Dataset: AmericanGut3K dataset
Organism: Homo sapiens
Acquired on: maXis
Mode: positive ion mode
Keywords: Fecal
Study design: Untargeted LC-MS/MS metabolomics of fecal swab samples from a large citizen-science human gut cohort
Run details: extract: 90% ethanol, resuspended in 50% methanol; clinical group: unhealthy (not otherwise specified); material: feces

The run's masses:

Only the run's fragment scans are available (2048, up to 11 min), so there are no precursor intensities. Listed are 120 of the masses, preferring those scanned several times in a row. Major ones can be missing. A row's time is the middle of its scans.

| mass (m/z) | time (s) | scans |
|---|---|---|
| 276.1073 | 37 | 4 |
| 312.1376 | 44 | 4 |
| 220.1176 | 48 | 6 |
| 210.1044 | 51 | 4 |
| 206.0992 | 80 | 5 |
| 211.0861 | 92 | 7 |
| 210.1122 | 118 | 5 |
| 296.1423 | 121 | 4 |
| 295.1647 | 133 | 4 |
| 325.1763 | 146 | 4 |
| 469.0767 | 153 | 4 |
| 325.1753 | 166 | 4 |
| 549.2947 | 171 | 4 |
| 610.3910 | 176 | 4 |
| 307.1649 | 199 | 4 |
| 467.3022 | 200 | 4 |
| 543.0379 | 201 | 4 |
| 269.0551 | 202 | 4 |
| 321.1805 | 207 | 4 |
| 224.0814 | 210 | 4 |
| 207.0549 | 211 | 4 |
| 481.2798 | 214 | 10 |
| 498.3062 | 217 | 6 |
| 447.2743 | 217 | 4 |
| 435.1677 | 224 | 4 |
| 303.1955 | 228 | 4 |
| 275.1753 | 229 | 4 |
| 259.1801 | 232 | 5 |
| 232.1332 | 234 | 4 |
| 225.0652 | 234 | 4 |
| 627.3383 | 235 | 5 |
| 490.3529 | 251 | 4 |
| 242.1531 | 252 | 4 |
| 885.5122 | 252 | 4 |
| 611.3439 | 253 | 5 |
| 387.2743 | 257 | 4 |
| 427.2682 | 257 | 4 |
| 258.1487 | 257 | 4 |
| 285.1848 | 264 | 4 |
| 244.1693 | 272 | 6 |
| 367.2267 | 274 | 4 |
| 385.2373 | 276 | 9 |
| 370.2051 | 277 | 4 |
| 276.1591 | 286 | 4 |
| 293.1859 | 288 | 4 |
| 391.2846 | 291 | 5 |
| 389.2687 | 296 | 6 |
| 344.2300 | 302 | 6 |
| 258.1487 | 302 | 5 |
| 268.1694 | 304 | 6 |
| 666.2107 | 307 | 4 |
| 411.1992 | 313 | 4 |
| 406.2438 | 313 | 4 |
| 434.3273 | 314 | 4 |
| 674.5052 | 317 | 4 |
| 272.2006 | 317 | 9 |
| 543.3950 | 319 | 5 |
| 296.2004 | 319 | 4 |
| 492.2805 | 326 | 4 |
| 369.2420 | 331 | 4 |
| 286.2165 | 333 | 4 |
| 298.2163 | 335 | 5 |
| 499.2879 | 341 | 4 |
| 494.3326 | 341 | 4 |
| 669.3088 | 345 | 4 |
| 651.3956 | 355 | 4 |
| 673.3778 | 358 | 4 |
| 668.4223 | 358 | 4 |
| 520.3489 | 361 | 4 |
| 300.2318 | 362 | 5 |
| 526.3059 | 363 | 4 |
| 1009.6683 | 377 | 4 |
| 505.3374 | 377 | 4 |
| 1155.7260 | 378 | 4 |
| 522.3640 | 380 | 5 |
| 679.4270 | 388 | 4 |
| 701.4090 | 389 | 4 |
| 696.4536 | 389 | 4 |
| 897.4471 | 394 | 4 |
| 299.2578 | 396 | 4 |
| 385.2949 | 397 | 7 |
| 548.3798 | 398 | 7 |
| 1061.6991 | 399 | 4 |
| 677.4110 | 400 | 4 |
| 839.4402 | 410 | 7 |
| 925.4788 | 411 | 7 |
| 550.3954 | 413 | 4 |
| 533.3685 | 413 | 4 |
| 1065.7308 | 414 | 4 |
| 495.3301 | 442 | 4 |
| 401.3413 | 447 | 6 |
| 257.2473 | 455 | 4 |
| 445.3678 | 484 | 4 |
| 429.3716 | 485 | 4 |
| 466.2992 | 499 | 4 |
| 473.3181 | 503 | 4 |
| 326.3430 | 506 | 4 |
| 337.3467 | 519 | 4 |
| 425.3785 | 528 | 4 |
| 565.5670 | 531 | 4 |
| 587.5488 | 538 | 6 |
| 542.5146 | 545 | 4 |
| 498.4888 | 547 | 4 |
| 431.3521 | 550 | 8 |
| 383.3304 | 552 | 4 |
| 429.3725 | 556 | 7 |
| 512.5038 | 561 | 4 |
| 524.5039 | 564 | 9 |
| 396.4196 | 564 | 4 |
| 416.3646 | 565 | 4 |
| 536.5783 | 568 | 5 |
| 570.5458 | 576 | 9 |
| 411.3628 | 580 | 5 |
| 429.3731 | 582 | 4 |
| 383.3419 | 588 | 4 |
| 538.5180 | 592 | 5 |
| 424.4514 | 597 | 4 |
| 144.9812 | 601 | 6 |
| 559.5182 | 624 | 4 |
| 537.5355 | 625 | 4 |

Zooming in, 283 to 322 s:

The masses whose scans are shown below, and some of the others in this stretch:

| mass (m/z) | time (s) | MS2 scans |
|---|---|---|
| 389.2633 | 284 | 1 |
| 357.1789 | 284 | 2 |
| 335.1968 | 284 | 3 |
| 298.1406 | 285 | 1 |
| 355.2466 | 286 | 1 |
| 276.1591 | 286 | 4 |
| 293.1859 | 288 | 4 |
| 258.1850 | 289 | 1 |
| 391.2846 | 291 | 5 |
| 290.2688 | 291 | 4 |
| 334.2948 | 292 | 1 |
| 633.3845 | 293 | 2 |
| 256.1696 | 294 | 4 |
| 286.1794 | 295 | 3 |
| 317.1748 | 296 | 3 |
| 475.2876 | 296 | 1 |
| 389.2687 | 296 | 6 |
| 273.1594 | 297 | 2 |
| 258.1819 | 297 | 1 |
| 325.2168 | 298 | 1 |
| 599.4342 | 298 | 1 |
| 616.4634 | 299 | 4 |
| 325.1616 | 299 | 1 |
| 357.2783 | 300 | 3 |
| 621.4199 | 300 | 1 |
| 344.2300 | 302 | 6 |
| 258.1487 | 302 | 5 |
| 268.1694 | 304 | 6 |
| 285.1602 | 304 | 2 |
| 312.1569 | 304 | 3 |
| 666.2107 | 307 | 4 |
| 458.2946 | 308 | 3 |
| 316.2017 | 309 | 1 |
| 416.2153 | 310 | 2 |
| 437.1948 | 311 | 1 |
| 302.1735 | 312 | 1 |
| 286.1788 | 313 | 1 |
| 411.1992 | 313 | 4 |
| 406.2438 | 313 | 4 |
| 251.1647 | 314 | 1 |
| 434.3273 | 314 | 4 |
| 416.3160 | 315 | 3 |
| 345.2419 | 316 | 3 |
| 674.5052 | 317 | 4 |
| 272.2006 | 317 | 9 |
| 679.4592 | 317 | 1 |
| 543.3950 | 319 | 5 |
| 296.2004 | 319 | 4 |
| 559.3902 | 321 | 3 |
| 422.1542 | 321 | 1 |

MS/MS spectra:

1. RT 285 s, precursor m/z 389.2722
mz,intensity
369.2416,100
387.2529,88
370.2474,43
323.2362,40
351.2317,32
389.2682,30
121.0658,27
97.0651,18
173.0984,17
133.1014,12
Fragments with one fitting formula: 133.1014 C10H13+, 97.0651 C6H9O+.

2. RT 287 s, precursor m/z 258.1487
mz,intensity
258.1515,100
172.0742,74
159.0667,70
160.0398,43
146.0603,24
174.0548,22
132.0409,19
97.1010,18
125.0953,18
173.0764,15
Ion C16H20NO2+, likely [M+H]+ of C16H19NO2; structure open. (p = 0.81).
Fragment ions:
- m/z 97.1010 C7H13+ loss of C9H7NO2
- m/z 125.0953 C8H13O+ loss of C8H7NO
- m/z 146.0603 C9H8NO+ loss of C7H12O
- m/z 159.0667 C10H9NO+•
- m/z 160.0398 C9H6NO2+ loss of C7H14
- m/z 174.0548 C10H8NO2+ loss of C6H12
- m/z 258.1515 C16H20NO2+ precursor

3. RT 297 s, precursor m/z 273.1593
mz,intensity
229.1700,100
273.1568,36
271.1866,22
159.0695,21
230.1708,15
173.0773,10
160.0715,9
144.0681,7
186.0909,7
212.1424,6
Ion C16H21N2O2+, likely [M+H]+ of C16H20N2O2; structure open. (p = 0.83).
Fragment ions:
- m/z 186.0909 C12H12NO+ loss of C4H9NO
- m/z 212.1424 C15H18N+ loss of CH3NO2
- m/z 229.1700 C15H21N2+ loss of CO2
- m/z 273.1568 C16H21N2O2+ precursor

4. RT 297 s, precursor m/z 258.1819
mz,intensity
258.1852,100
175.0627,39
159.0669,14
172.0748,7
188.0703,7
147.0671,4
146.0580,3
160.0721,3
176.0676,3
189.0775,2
Ion C17H24NO+, likely [M+H]+ of C17H23NO; structure open.

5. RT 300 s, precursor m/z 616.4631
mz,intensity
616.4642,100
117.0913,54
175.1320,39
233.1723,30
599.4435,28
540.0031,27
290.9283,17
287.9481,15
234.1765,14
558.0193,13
Best ion formula, uncertain: C30H66NO11+. This scan alone may not settle the call.

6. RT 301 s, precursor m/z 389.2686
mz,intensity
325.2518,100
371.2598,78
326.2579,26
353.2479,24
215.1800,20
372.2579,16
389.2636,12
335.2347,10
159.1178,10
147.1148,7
Tentatively 7alpha-hydroxy-3-oxochol-4-en-24-oate, CC(CCC(=O)O)C1CCC2C3C(O)CC4=CC(=O)CCC4(C)C3CCC12C or a related isomer (C24H36O4, [M+H]+). This scan alone may not settle the call. (p = 0.51).
Fragment ions:
- m/z 215.1800 C16H23+ loss of C8H14O4
- m/z 325.2518 C23H33O+ loss of CH2O2 + H2O
- m/z 353.2479 C24H33O2+ loss of 2 H2O
- m/z 389.2636 C24H37O4+ precursor
Structure candidates for C24H36O4 [M+H]+, most likely first:
- 7alpha-hydroxy-3-oxochol-4-en-24-oate, CC(CCC(=O)O)C1CCC2C3C(O)CC4=CC(=O)CCC4(C)C3CCC12C (0.40)
- 6beta-Hydroxy-3-oxochol-4-en-24-oic Acid, CC(CCC(=O)O)C1CCC2C3CC(O)C4=CC(=O)CCC4(C)C3CCC12C (0.11)
- 12beta-Hydroxy-3-oxochol-4-en-24-oic Acid, CC(CCC(=O)O)C1CCC2C3CCC4=CC(=O)CCC4(C)C3CC(O)C12C (0.08)
- CC(CCC(=O)O)C1CCC2C3CCC4=CC(=O)CCC4(C)C3(O)CCC12C (0.03)
- something else (0.38)

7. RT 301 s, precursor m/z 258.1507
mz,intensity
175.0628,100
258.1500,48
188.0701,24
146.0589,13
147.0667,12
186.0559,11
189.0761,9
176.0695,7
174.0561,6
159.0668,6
Reads as calcium adduct ion (CaC13H25NNa+). (p = 0.64)

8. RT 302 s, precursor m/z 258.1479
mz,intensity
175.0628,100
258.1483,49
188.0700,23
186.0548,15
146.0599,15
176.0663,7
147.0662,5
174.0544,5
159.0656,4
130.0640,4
Ion C16H20NO2+, likely [M+H]+ of C16H19NO2; structure open. (p = 0.72).
Fragment ions:
- m/z 146.0599 C9H8NO+ loss of C7H12O
- m/z 174.0544 C10H8NO2+ loss of C6H12
- m/z 175.0628 C10H9NO2+•
- m/z 186.0548 C11H8NO2+ loss of C5H12
- m/z 188.0700 C11H10NO2+ loss of C5H10
- m/z 258.1483 C16H20NO2+ precursor

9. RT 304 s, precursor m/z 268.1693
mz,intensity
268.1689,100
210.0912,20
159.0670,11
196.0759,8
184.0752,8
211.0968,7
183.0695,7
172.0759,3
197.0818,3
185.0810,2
Formula candidates: C18H22NO+ 0.94. If right, neutral C18H21NO, [M+H]+. Under C18H22NO+: fragment formulas: 210.0912 C14H12NO+, 196.0759 C13H10NO+, 184.0752 C12H10NO+, 172.0759 C11H10NO+.

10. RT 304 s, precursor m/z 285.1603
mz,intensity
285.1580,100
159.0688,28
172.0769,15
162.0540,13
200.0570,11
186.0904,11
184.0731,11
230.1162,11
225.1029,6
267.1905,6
Not annotated.

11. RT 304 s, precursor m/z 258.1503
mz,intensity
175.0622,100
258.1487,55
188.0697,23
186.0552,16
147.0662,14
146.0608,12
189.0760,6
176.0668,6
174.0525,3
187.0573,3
Reads as calcium adduct ion (CaC13H25NNa+). (p = 0.64)

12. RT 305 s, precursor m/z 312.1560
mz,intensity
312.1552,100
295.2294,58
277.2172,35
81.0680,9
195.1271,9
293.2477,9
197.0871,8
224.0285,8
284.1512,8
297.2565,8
Not annotated.

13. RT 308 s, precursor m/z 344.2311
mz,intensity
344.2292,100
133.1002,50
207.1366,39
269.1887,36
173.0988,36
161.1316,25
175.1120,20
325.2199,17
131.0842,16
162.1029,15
Fragments with one fitting formula: 161.1316 C12H17+.

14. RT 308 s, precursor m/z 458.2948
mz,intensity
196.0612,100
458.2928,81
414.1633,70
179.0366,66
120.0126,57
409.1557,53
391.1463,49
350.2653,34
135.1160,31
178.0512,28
Fragments with one fitting formula: 135.1160 C10H15+.

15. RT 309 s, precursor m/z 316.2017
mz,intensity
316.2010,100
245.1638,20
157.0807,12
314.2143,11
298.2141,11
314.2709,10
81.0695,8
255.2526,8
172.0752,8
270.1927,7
Best ion formula, uncertain: C18H26N3O2+.

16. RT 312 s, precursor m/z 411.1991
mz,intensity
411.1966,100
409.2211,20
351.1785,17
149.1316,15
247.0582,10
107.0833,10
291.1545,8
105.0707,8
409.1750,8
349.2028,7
The ion is C19H32NaO8+. This scan alone may not settle the call.

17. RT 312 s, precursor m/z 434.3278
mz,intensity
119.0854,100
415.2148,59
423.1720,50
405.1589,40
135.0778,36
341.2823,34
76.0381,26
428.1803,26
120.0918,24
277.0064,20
Best ion formula, uncertain: C26H44NO4+. This scan alone may not settle the call. Some main peaks are unassigned, so the spectrum may be mixed.

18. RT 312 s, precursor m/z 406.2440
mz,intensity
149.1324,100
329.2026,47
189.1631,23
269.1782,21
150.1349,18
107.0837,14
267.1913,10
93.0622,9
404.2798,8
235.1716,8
Best ion formula, uncertain: C19H36NO8+. This scan alone may not settle the call. (p = 0.80).
Fragment ions:
- m/z 149.1324 C11H17+
- m/z 189.1631 C14H21+
- m/z 269.1782 C18H23NO+•

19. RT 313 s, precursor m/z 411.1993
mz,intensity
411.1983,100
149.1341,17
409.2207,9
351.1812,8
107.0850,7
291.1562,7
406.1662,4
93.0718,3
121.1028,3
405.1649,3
The ion is C19H32NaO8+. This scan alone may not settle the call.

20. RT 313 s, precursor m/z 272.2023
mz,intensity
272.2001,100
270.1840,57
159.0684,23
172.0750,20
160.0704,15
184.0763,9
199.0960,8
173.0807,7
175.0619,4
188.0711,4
Reads as calcium adduct ion (CaC14H32O2+). (p = 0.66)

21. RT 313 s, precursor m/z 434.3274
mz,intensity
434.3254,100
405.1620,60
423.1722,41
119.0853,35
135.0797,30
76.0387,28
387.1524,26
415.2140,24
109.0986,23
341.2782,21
The ion is C26H44NO4+. This scan alone may not settle the call. Some main peaks are unassigned, so the spectrum may be mixed.

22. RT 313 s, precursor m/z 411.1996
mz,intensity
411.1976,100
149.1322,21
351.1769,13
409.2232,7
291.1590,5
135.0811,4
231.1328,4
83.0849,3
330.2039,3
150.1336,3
The ion is C19H32NaO8+. This scan alone may not settle the call. (p = 0.93).
Fragment ions:
- m/z 83.0849 C6H11+
- m/z 135.0811 C9H11O+
- m/z 149.1322 C11H17+
- m/z 291.1590 C17H23O4+
- m/z 351.1769 C17H28NaO6+ loss of C2H4O2
- m/z 411.1976 C19H32NaO8+ precursor

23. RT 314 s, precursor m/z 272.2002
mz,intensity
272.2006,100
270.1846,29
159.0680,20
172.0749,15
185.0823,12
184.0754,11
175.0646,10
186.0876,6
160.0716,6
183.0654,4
Formula candidates: C18H26NO+ 0.61. If right, neutral C18H25NO, [M+H]+.

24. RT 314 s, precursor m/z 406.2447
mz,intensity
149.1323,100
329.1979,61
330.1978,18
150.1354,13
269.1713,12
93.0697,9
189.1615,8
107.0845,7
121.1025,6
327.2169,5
Best ion formula, uncertain: C19H36NO8+. This scan alone may not settle the call.

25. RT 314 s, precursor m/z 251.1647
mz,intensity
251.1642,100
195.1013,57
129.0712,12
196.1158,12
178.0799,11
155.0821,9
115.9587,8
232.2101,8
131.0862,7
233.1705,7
The ion is C15H23O3+. This scan alone may not settle the call.

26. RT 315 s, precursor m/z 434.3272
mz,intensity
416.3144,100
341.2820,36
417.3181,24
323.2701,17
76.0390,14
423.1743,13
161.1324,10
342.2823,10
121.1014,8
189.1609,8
Likely Glycolithocholic acid, CC(CCC(=O)NCC(=O)O)C1CCC2C3CCC4CC(O)CCC4(C)C3CCC12C or a close isomer (C26H43NO4, [M+H]+). This scan alone may not settle the call. (p = 0.83).
Fragment ions:
- m/z 76.0390 C2H6NO2+
- m/z 121.1014 C9H13+
- m/z 161.1324 C12H17+
- m/z 341.2820 C24H37O+ loss of C2H7NO3
- m/z 416.3144 C26H42NO3+ loss of H2O
Structure candidates for C26H43NO4 [M+H]+, most likely first:
- Glycolithocholic acid, CC(CCC(=O)NCC(=O)O)C1CCC2C3CCC4CC(O)CCC4(C)C3CCC12C (0.32)
- something else (0.68)

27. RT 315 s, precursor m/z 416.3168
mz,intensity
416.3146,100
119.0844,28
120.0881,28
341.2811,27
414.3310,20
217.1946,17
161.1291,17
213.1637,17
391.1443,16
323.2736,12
The ion is C26H42NO3+. This scan alone may not settle the call.

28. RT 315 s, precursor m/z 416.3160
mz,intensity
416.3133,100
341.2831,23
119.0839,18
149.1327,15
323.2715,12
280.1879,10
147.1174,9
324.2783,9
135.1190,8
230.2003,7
The ion is C26H42NO3+.

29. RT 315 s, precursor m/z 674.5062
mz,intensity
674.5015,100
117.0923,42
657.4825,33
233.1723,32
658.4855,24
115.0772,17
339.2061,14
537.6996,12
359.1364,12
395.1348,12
Best ion formula, uncertain: C33H72NO12+. This scan alone may not settle the call.

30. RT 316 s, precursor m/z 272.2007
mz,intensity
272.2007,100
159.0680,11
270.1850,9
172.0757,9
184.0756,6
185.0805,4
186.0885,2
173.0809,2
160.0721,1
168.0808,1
Formula candidates: C18H26NO+ 0.87. If right, neutral C18H25NO, [M+H]+.

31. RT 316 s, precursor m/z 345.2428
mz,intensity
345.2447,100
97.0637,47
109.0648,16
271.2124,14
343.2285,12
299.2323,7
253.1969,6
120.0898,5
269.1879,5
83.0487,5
Fragments with one fitting formula: 109.0648 C7H9O+.

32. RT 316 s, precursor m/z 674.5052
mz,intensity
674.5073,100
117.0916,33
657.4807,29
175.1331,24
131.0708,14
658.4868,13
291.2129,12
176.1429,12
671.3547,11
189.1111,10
The ion is C33H72NO12+. This scan alone may not settle the call.

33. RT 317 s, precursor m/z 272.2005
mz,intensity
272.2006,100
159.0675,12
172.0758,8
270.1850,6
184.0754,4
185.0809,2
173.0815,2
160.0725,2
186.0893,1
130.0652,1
Formula candidates: C18H26NO+ 0.84. If right, neutral C18H25NO, [M+H]+. Under C18H26NO+: peaks explained: 172.0758 C11H10NO+, 130.0652 C9H8N+.

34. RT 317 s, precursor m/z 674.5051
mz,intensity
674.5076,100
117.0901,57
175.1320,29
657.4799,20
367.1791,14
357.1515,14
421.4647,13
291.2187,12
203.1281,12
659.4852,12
The ion is C33H72NO12+. This scan alone may not settle the call.

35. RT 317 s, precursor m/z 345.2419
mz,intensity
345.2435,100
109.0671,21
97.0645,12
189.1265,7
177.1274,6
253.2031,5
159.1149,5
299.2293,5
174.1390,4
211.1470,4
Ion C22H33O3+, likely [M+H]+ of C22H32O3; structure open.

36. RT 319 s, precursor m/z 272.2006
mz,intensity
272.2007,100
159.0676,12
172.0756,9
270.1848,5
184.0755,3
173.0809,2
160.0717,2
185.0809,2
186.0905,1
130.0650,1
Likely 2-Nonylquinolin-4(1h)-One, CCCCCCCCCc1cc(=O)c2ccccc2[nH]1 or a close isomer (C18H25NO, [M+H]+). (p = 0.83).
Fragment ions:
- m/z 130.0650 C9H8N+ loss of C9H18O
- m/z 159.0676 C10H9NO+•
- m/z 172.0756 C11H10NO+ loss of C7H16
- m/z 186.0905 C12H12NO+ loss of C6H14
- m/z 272.2007 C18H26NO+ precursor
Structure candidates for C18H25NO [M+H]+, most likely first:
- 2-Nonylquinolin-4(1h)-One, CCCCCCCCCc1cc(=O)c2ccccc2[nH]1 (0.33)
- 3-methyl-2-octyl-1H-quinolin-4-one, CCCCCCCCc1[nH]c2ccccc2c(=O)c1C (0.04)
- something else (0.63)

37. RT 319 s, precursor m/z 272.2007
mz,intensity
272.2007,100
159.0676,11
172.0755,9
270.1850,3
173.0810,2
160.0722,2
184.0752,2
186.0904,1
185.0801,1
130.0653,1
Likely 2-Nonylquinolin-4(1h)-One, CCCCCCCCCc1cc(=O)c2ccccc2[nH]1 or a close isomer (C18H25NO, [M+H]+). (p = 0.83). Likely class: Quinolines and derivatives.
Fragment ions:
- m/z 130.0653 C9H8N+ loss of C9H18O
- m/z 159.0676 C10H9NO+•
- m/z 172.0755 C11H10NO+ loss of C7H16
- m/z 186.0904 C12H12NO+ loss of C6H14
- m/z 272.2007 C18H26NO+ precursor
Structure candidates for C18H25NO [M+H]+, most likely first:
- 2-Nonylquinolin-4(1h)-One, CCCCCCCCCc1cc(=O)c2ccccc2[nH]1 (0.33)
- 3-methyl-2-octyl-1H-quinolin-4-one, CCCCCCCCc1[nH]c2ccccc2c(=O)c1C (0.04)
- something else (0.63)

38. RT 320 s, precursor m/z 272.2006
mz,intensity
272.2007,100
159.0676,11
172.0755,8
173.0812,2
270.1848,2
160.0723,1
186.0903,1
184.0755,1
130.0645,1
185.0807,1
Likely 2-Nonylquinolin-4(1h)-One, CCCCCCCCCc1cc(=O)c2ccccc2[nH]1 or a close isomer (C18H25NO, [M+H]+). (p = 0.83).
Fragment ions:
- m/z 130.0645 C9H8N+ loss of C9H18O
- m/z 159.0676 C10H9NO+•
- m/z 172.0755 C11H10NO+ loss of C7H16
- m/z 186.0903 C12H12NO+ loss of C6H14
- m/z 272.2007 C18H26NO+ precursor
Structure candidates for C18H25NO [M+H]+, most likely first:
- 2-Nonylquinolin-4(1h)-One, CCCCCCCCCc1cc(=O)c2ccccc2[nH]1 (0.33)
- 3-methyl-2-octyl-1H-quinolin-4-one, CCCCCCCCc1[nH]c2ccccc2c(=O)c1C (0.04)
- something else (0.63)

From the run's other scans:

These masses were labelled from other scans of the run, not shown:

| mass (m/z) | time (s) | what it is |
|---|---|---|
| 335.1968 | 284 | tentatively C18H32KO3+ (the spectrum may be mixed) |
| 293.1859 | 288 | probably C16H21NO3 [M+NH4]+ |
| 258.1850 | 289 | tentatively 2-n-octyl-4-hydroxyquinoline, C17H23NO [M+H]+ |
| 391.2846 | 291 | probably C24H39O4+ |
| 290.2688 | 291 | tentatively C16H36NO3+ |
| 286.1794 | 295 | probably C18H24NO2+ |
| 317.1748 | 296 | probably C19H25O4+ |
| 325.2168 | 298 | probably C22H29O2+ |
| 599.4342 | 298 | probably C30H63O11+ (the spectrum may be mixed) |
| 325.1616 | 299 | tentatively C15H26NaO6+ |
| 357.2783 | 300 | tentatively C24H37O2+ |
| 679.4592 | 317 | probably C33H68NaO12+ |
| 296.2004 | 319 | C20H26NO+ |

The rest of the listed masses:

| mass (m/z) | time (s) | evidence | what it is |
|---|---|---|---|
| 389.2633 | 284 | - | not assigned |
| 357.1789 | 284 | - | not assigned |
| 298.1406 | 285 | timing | probably [M+Na]+ of the molecule that gives 293.1859 (C16H21NO3) |
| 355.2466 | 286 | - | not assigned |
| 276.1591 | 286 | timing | probably [M+H]+ of the molecule that gives 293.1859 (C16H21NO3) |
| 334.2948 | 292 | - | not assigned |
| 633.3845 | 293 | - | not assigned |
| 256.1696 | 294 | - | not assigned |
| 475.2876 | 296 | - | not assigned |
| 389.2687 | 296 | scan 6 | tentatively 7alpha-hydroxy-3-oxochol-4-en-24-oate or an isomer, C24H36O4 [M+H]+ |
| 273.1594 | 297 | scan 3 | probably C16H20N2O2 [M+H]+ |
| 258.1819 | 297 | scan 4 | probably C17H23NO [M+H]+ |
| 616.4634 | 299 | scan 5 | tentatively C30H66NO11+ |
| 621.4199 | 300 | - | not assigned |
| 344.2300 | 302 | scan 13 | not assigned |
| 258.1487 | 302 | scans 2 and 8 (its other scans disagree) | probably C16H19NO2 [M+H]+ |
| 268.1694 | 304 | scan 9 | not assigned |
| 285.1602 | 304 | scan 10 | not assigned |
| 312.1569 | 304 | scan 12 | not assigned |
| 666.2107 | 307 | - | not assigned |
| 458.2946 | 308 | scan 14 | not assigned |
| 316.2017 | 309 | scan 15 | tentatively C18H26N3O2+ |
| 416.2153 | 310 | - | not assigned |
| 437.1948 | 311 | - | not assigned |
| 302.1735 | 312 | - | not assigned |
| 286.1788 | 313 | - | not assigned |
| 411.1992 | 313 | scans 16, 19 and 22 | probably C19H32NaO8+ |
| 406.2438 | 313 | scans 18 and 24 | tentatively C19H36NO8+ |
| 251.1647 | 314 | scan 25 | probably C15H23O3+ |
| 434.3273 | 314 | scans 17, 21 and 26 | likely Glycolithocholic acid or an isomer, C26H43NO4 [M+H]+ |
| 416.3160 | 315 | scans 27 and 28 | probably C26H42NO3+ |
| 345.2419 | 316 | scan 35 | probably C22H32O3 [M+H]+ |
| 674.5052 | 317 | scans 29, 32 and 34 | tentatively C33H72NO12+ |
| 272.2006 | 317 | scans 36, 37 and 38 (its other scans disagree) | likely 2-Nonylquinolin-4(1h)-One or an isomer, C18H25NO [M+H]+ |
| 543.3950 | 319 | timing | probably [2M+H]+ of the molecule that gives 272.2006 (likely 2-Nonylquinolin-4(1h)-One or an isomer) |
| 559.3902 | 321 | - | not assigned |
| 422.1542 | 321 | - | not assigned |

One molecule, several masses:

- At 288 s, 3 masses probably come from one molecule, C16H21NO3: 293.1859 [M+NH4]+, 276.1591 [M+H]+ and 298.1406 [M+Na]+.
- At 317 s, 2 masses probably come from one molecule, likely 2-Nonylquinolin-4(1h)-One or an isomer (C18H25NO): 272.2006 [M+H]+ and 543.3950 [2M+H]+.